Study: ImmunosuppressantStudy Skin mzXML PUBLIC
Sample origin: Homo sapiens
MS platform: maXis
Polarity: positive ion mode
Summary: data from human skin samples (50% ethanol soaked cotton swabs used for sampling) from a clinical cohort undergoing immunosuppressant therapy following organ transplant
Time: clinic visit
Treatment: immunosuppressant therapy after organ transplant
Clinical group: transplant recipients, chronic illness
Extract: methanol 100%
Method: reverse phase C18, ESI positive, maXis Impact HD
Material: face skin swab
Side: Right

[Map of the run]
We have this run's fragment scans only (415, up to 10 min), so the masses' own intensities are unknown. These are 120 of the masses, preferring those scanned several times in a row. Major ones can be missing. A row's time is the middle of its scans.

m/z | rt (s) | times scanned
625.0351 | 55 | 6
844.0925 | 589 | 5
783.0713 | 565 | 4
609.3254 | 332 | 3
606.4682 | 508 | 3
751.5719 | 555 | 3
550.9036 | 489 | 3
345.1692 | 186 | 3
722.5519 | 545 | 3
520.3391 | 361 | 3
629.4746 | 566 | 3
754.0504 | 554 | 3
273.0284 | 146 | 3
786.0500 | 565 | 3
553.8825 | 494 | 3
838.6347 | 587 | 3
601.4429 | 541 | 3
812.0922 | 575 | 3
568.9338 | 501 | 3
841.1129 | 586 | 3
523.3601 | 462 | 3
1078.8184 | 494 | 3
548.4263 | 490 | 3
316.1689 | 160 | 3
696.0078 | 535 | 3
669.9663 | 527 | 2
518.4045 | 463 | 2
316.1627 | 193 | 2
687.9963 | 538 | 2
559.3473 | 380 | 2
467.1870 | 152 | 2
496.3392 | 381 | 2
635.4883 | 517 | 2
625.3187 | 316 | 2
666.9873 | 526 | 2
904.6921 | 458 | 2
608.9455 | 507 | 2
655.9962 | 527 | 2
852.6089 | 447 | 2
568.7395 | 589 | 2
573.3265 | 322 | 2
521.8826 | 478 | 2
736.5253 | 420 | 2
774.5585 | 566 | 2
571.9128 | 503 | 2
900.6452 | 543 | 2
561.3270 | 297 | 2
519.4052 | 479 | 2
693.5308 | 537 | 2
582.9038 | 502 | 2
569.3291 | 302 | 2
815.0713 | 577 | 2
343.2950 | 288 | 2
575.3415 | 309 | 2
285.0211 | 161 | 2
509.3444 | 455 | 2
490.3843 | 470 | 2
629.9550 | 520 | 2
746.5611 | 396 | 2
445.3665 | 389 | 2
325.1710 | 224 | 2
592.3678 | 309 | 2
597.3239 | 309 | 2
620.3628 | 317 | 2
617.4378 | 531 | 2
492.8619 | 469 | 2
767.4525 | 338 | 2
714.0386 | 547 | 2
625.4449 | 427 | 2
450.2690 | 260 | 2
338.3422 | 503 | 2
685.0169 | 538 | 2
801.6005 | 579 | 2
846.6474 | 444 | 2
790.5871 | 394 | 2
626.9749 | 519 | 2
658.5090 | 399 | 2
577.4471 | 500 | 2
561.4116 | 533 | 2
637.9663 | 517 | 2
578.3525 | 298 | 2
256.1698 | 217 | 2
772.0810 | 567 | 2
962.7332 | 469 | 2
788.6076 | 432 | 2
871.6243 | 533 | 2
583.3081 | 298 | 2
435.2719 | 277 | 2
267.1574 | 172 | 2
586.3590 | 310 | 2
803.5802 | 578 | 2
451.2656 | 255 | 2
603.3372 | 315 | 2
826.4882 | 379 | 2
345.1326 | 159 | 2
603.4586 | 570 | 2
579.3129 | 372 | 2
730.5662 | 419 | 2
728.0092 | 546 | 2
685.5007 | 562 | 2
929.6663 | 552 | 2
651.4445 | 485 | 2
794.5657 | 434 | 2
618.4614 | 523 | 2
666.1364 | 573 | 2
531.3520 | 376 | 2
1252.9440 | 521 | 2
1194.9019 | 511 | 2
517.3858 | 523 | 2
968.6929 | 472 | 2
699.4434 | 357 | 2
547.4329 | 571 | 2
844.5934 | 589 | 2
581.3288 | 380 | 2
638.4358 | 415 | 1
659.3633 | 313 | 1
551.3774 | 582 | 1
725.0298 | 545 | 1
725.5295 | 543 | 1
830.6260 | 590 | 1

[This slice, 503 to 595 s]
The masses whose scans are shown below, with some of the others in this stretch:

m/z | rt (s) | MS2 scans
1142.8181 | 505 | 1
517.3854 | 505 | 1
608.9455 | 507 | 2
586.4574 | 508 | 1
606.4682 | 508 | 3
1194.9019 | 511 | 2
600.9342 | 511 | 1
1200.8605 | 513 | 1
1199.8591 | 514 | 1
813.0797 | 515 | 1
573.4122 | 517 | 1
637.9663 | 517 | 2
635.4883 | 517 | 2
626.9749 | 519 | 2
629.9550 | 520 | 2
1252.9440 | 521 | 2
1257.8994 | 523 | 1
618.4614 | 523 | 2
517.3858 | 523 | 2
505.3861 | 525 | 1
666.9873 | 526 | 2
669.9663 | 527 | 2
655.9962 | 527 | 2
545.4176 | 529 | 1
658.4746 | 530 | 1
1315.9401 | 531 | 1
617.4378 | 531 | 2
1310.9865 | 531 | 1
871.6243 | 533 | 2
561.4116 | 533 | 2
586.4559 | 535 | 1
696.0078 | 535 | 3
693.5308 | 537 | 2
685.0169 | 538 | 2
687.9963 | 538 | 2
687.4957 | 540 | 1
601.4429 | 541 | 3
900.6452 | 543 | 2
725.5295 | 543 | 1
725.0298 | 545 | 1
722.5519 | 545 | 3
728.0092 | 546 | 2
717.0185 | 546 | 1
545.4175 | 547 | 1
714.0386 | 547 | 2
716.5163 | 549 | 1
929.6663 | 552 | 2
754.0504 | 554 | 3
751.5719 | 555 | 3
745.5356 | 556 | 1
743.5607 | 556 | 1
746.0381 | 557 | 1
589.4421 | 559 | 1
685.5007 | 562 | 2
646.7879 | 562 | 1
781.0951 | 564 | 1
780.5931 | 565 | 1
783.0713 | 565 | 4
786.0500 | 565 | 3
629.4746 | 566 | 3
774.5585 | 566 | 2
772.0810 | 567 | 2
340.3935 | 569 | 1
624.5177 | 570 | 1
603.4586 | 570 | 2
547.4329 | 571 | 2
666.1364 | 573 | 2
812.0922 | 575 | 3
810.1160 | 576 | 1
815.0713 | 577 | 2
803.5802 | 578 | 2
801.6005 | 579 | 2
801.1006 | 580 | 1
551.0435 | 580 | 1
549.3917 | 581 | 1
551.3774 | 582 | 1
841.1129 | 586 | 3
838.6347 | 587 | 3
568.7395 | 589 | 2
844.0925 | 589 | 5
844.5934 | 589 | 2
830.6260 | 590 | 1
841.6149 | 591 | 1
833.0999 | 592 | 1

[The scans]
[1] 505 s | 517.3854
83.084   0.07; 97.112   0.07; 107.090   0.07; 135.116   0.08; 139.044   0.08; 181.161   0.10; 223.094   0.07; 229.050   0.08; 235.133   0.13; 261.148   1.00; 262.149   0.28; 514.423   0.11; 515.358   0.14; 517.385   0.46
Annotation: C30H54NaO5+; most likely C30H54O5 as [M+Na]+. No structure assigned. This scan alone may not settle the call.
Assigned peaks:
223.094: C10H16NaO4+
235.133: C14H19O3+
517.385: C30H54NaO5+ precursor

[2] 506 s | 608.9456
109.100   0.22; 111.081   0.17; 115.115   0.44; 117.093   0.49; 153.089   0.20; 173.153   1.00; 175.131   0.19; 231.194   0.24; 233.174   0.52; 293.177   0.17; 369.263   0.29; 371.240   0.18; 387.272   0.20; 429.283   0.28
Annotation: By mass alone: 111.081 C7H11O+.

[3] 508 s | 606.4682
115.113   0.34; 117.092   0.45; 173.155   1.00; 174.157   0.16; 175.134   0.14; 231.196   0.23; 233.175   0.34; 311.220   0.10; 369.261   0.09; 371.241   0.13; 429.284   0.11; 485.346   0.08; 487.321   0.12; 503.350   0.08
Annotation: By mass alone: 173.155 C10H21O2+, 117.092 C6H13O2+.

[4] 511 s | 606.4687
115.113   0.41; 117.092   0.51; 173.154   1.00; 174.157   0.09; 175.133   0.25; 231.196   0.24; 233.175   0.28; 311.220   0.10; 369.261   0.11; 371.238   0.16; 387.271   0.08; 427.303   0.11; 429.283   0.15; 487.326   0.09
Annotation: By mass alone: 173.154 C10H21O2+, 117.092 C6H13O2+, 115.113 C7H15O+.

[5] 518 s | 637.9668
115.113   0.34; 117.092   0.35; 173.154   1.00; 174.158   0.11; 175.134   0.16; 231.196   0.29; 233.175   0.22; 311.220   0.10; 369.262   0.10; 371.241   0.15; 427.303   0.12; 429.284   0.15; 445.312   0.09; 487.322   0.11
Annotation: By mass alone: 117.092 C6H13O2+, 115.113 C7H15O+.

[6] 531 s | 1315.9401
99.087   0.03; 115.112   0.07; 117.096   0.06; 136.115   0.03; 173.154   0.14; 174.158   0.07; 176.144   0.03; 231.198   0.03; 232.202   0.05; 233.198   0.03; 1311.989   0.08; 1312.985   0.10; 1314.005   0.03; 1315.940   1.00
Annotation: By mass alone: 173.154 C10H21O2+, 115.112 C7H15O+.

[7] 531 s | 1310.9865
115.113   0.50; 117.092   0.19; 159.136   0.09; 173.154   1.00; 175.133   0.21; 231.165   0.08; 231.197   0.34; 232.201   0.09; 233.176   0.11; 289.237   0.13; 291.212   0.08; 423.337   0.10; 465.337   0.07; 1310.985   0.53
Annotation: By mass alone: 173.154 C10H21O2+, 117.092 C6H13O2+, 115.113 C7H15O+.

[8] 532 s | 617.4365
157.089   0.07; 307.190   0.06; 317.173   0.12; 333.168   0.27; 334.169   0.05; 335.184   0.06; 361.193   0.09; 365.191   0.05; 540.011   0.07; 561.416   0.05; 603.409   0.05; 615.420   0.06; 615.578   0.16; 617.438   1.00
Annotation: No confident match or formula.

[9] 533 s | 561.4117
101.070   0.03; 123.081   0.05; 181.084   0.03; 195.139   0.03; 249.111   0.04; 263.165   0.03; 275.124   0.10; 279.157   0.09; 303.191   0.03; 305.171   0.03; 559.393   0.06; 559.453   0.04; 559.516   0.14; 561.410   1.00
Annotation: Tentative composition C32H58NaO6+. This ion alone may not settle the call.

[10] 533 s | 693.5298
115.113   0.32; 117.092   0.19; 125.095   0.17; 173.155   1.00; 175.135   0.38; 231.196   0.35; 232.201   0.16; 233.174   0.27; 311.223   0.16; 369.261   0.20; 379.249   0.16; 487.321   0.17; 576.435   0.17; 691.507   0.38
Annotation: By mass alone: 173.155 C10H21O2+, 115.113 C7H15O+.

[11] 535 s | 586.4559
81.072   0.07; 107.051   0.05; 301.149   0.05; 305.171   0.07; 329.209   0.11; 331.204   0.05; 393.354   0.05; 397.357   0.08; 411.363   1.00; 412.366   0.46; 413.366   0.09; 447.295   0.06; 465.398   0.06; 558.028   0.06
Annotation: Tentative composition C37H61O5+. The selected precursor is its M+1 isotope peak.

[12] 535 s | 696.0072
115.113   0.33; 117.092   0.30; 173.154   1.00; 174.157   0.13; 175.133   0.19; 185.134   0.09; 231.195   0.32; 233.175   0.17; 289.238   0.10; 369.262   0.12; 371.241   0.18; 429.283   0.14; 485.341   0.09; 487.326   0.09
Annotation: By mass alone: 173.154 C10H21O2+, 117.092 C6H13O2+, 115.113 C7H15O+.

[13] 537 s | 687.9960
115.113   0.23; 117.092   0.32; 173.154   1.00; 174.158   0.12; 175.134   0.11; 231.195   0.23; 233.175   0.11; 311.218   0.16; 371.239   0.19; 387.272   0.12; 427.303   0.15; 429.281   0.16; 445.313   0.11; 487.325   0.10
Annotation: By mass alone: 173.154 C10H21O2+, 115.113 C7H15O+.

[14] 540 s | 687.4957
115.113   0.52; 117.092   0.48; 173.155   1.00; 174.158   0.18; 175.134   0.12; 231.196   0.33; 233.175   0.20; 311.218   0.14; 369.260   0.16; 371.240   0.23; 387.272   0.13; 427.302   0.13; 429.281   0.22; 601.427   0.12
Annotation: By mass alone: 173.155 C10H21O2+, 117.092 C6H13O2+.

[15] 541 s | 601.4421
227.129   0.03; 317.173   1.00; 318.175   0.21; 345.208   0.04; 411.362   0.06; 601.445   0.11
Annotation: Tentative composition C37H61O6+. This scan alone may not settle the call.
Assigned peaks:
317.173: C19H25O4+
411.362: C29H47O+
601.445: C37H61O6+ precursor

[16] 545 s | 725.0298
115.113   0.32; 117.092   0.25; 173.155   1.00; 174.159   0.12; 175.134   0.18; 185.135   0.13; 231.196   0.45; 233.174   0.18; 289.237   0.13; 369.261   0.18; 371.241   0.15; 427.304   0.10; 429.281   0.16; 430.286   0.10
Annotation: By mass alone: 173.155 C10H21O2+, 115.113 C7H15O+.

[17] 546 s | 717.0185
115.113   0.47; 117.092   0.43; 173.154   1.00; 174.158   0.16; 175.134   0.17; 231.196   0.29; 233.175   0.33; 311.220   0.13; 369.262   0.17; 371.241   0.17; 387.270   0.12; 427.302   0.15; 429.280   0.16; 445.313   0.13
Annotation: By mass alone: 173.154 C10H21O2+, 117.092 C6H13O2+.

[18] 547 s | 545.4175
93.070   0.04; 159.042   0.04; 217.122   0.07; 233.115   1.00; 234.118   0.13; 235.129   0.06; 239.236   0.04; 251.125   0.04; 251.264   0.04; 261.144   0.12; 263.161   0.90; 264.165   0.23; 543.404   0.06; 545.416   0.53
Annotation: Tentative composition C34H57O5+. This scan alone may not settle the call.

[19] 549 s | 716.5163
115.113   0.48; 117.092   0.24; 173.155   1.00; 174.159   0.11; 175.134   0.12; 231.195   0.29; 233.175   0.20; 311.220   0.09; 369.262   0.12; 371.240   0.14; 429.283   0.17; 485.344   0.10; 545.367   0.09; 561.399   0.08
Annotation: By mass alone: 173.155 C10H21O2+, 117.092 C6H13O2+, 115.113 C7H15O+.

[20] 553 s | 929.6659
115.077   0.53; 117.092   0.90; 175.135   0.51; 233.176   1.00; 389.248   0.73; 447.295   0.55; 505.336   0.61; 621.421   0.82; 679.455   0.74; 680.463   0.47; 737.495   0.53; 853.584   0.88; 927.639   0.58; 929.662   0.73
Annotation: By mass alone: 117.092 C6H13O2+.

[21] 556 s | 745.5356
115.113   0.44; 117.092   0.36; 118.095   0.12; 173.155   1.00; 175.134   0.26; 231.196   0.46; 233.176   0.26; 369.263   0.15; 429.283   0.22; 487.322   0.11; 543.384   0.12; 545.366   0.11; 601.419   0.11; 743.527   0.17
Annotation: By mass alone: 173.155 C10H21O2+, 115.113 C7H15O+.

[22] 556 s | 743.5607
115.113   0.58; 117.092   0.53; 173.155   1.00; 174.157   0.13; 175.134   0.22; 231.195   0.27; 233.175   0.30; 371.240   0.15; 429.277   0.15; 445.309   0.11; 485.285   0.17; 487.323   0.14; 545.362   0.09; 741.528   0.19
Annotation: By mass alone: 173.155 C10H21O2+, 117.092 C6H13O2+.

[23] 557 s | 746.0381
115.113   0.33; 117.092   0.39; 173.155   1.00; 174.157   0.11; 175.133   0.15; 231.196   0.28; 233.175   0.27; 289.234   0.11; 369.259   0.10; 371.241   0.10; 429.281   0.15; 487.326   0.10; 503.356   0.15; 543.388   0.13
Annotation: By mass alone: 173.155 C10H21O2+, 117.092 C6H13O2+, 115.113 C7H15O+.

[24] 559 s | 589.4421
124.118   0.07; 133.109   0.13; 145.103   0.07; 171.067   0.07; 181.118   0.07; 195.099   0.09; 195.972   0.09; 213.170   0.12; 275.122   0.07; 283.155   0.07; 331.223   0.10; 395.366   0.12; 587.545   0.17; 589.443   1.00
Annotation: Tentative composition C36H61O6+. This scan alone may not settle the call.

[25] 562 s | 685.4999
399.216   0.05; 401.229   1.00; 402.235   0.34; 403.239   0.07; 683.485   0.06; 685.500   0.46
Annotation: Tentative composition C40H70NaO7+.
Assigned peaks:
399.216: C22H32NaO5+
401.229: C22H34NaO5+
685.500: C40H70NaO7+ precursor

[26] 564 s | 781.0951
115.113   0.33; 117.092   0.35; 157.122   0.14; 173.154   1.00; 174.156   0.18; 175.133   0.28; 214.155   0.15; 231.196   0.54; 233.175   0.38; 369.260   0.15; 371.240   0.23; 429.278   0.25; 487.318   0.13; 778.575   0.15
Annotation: By mass alone: 173.154 C10H21O2+.

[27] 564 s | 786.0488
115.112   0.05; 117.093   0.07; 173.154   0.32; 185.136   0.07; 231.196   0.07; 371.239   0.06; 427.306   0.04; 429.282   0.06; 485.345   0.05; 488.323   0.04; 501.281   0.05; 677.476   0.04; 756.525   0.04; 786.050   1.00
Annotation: By mass alone: 173.154 C10H21O2+, 115.112 C7H15O+.

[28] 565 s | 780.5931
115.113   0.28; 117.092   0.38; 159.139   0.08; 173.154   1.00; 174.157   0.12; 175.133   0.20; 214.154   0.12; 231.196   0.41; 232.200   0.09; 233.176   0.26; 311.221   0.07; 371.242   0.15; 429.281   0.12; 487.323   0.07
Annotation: By mass alone: 173.154 C10H21O2+, 159.139 C9H19O2+.

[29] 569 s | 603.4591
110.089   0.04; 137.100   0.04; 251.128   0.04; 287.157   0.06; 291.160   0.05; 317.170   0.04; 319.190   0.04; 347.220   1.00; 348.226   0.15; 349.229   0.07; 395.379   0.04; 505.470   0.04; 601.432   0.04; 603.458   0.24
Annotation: Tentative composition C37H63O6+. This scan alone may not settle the call.
Assigned peaks:
251.128: C14H19O4+
291.160: C17H23O4+
319.190: C19H27O4+
347.220: C21H31O4+
603.458: C37H63O6+ precursor

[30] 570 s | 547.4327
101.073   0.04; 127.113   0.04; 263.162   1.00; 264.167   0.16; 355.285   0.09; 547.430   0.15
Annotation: Tentative composition C32H60NaO5+.
Assigned peaks:
263.162: C14H24NaO3+
355.285: C21H39O4+
547.430: C32H60NaO5+ precursor

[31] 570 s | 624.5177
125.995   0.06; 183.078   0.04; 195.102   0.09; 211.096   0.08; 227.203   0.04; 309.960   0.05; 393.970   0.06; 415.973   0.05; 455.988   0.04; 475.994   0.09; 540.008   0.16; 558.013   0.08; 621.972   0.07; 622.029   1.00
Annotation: Tentative composition C37H70NO6+. This scan alone may not settle the call. Much of the strong signal is not assigned to this ion.

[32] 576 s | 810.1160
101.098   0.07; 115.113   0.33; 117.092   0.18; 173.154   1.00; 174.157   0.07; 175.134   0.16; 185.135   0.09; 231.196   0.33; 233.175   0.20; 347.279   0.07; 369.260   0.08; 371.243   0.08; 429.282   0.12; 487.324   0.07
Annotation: By mass alone: 173.154 C10H21O2+.

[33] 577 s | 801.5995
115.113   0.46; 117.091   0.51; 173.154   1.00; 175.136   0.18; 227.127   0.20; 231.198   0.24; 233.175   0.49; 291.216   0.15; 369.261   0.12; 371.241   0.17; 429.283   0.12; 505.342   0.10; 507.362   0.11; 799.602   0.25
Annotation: By mass alone: 117.091 C6H13O2+, 115.113 C7H15O+.

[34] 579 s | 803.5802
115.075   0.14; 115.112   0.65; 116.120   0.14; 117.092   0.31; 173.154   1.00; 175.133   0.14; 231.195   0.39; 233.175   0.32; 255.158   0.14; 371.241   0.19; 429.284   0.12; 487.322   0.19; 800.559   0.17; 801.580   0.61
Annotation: By mass alone: 173.154 C10H21O2+, 117.092 C6H13O2+, 115.112 C7H15O+.

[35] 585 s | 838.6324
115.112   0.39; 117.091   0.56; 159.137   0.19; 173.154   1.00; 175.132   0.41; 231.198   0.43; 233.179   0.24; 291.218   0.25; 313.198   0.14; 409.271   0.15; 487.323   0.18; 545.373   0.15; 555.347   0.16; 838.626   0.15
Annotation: Tentative composition C48H89NO8P+.
Assigned peaks:
115.112: C7H15O+
117.091: C6H13O2+
159.137: C9H19O2+
173.154: C10H21O2+
175.132: C9H19O3+
231.198: C16H25N+•
233.179: C15H23NO+•
291.218: C15H31O5+
409.271: C20H42O6P+
555.347: C30H52O7P+
838.626: C48H89NO8P+ precursor

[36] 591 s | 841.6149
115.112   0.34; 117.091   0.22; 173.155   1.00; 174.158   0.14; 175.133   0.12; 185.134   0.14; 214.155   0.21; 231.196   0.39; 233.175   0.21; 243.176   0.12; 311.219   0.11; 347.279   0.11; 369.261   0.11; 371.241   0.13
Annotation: By mass alone: 173.155 C10H21O2+, 115.112 C7H15O+.

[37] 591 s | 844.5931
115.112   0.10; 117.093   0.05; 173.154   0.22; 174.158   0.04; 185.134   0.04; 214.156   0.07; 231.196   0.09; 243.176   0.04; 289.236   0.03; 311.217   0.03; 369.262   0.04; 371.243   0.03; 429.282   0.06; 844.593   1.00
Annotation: By mass alone: 173.154 C10H21O2+, 115.112 C7H15O+.

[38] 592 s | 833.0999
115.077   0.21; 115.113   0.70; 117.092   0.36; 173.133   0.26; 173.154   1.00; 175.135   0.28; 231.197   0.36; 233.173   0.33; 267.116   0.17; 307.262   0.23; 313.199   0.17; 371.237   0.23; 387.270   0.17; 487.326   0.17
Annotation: By mass alone: 173.133 C13H17+, 115.113 C7H15O+.

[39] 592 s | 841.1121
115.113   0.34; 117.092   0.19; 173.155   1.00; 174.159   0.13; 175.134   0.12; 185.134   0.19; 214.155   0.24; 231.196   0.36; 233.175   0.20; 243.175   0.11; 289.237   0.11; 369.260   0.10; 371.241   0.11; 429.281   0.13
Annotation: By mass alone: 173.155 C10H21O2+, 117.092 C6H13O2+, 115.113 C7H15O+.

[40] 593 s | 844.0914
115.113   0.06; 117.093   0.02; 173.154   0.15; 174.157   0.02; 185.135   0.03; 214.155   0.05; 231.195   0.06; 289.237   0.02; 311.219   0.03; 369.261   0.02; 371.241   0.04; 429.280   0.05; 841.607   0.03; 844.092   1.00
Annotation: By mass alone: 173.154 C10H21O2+, 115.113 C7H15O+.

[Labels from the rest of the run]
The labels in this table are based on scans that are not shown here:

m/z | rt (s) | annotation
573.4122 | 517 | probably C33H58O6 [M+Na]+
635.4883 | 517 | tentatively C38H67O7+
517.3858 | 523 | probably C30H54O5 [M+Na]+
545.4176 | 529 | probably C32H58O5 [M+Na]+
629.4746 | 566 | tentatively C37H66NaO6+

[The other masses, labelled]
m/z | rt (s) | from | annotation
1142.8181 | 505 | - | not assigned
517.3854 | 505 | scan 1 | probably C30H54O5 [M+Na]+
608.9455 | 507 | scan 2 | not assigned
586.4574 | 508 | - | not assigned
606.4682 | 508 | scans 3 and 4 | not assigned
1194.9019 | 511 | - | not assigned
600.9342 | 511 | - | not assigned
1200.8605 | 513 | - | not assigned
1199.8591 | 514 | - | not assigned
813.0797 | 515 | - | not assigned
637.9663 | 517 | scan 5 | not assigned
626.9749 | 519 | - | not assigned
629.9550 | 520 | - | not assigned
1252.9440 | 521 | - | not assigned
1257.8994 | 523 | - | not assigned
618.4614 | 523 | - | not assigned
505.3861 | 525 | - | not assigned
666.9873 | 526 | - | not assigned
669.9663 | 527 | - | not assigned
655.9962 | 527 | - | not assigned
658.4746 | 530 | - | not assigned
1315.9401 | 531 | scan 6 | not assigned
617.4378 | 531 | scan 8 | not assigned
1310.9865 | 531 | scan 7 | not assigned
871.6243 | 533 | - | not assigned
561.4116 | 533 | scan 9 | tentatively C32H58NaO6+
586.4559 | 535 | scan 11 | perhaps an isotope peak of C37H61O5+
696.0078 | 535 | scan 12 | not assigned
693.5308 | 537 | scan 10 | not assigned
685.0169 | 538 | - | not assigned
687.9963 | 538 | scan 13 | not assigned
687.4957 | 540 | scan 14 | not assigned
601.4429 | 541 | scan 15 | tentatively C37H61O6+
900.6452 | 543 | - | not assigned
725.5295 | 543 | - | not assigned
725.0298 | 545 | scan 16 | not assigned
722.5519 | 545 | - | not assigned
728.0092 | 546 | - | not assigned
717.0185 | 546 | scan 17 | not assigned
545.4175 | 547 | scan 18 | tentatively C34H57O5+
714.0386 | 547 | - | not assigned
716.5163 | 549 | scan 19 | not assigned
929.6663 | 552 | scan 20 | not assigned
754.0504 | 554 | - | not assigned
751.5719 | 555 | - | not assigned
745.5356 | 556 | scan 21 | not assigned
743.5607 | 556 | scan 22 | not assigned
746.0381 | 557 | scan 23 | not assigned
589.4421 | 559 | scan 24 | tentatively C36H61O6+
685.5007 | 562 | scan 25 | tentatively C40H70NaO7+
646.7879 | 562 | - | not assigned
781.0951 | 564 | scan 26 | not assigned
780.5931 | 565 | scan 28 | not assigned
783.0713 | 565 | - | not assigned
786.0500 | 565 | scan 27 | not assigned
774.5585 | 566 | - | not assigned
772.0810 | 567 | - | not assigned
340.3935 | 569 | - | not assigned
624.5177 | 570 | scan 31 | tentatively C37H70NO6+ (the spectrum may be mixed)
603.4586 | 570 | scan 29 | tentatively C37H63O6+
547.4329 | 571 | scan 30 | tentatively C32H60NaO5+
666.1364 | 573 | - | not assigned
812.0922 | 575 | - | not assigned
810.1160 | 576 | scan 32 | not assigned
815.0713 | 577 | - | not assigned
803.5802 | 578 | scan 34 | not assigned
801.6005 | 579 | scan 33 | not assigned
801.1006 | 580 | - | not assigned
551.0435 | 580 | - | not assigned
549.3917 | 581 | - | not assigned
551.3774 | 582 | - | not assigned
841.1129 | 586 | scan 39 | not assigned
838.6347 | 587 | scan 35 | tentatively C48H89NO8P+
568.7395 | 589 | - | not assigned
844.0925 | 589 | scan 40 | not assigned
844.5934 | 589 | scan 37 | not assigned
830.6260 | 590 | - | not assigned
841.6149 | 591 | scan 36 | not assigned
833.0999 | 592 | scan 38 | not assigned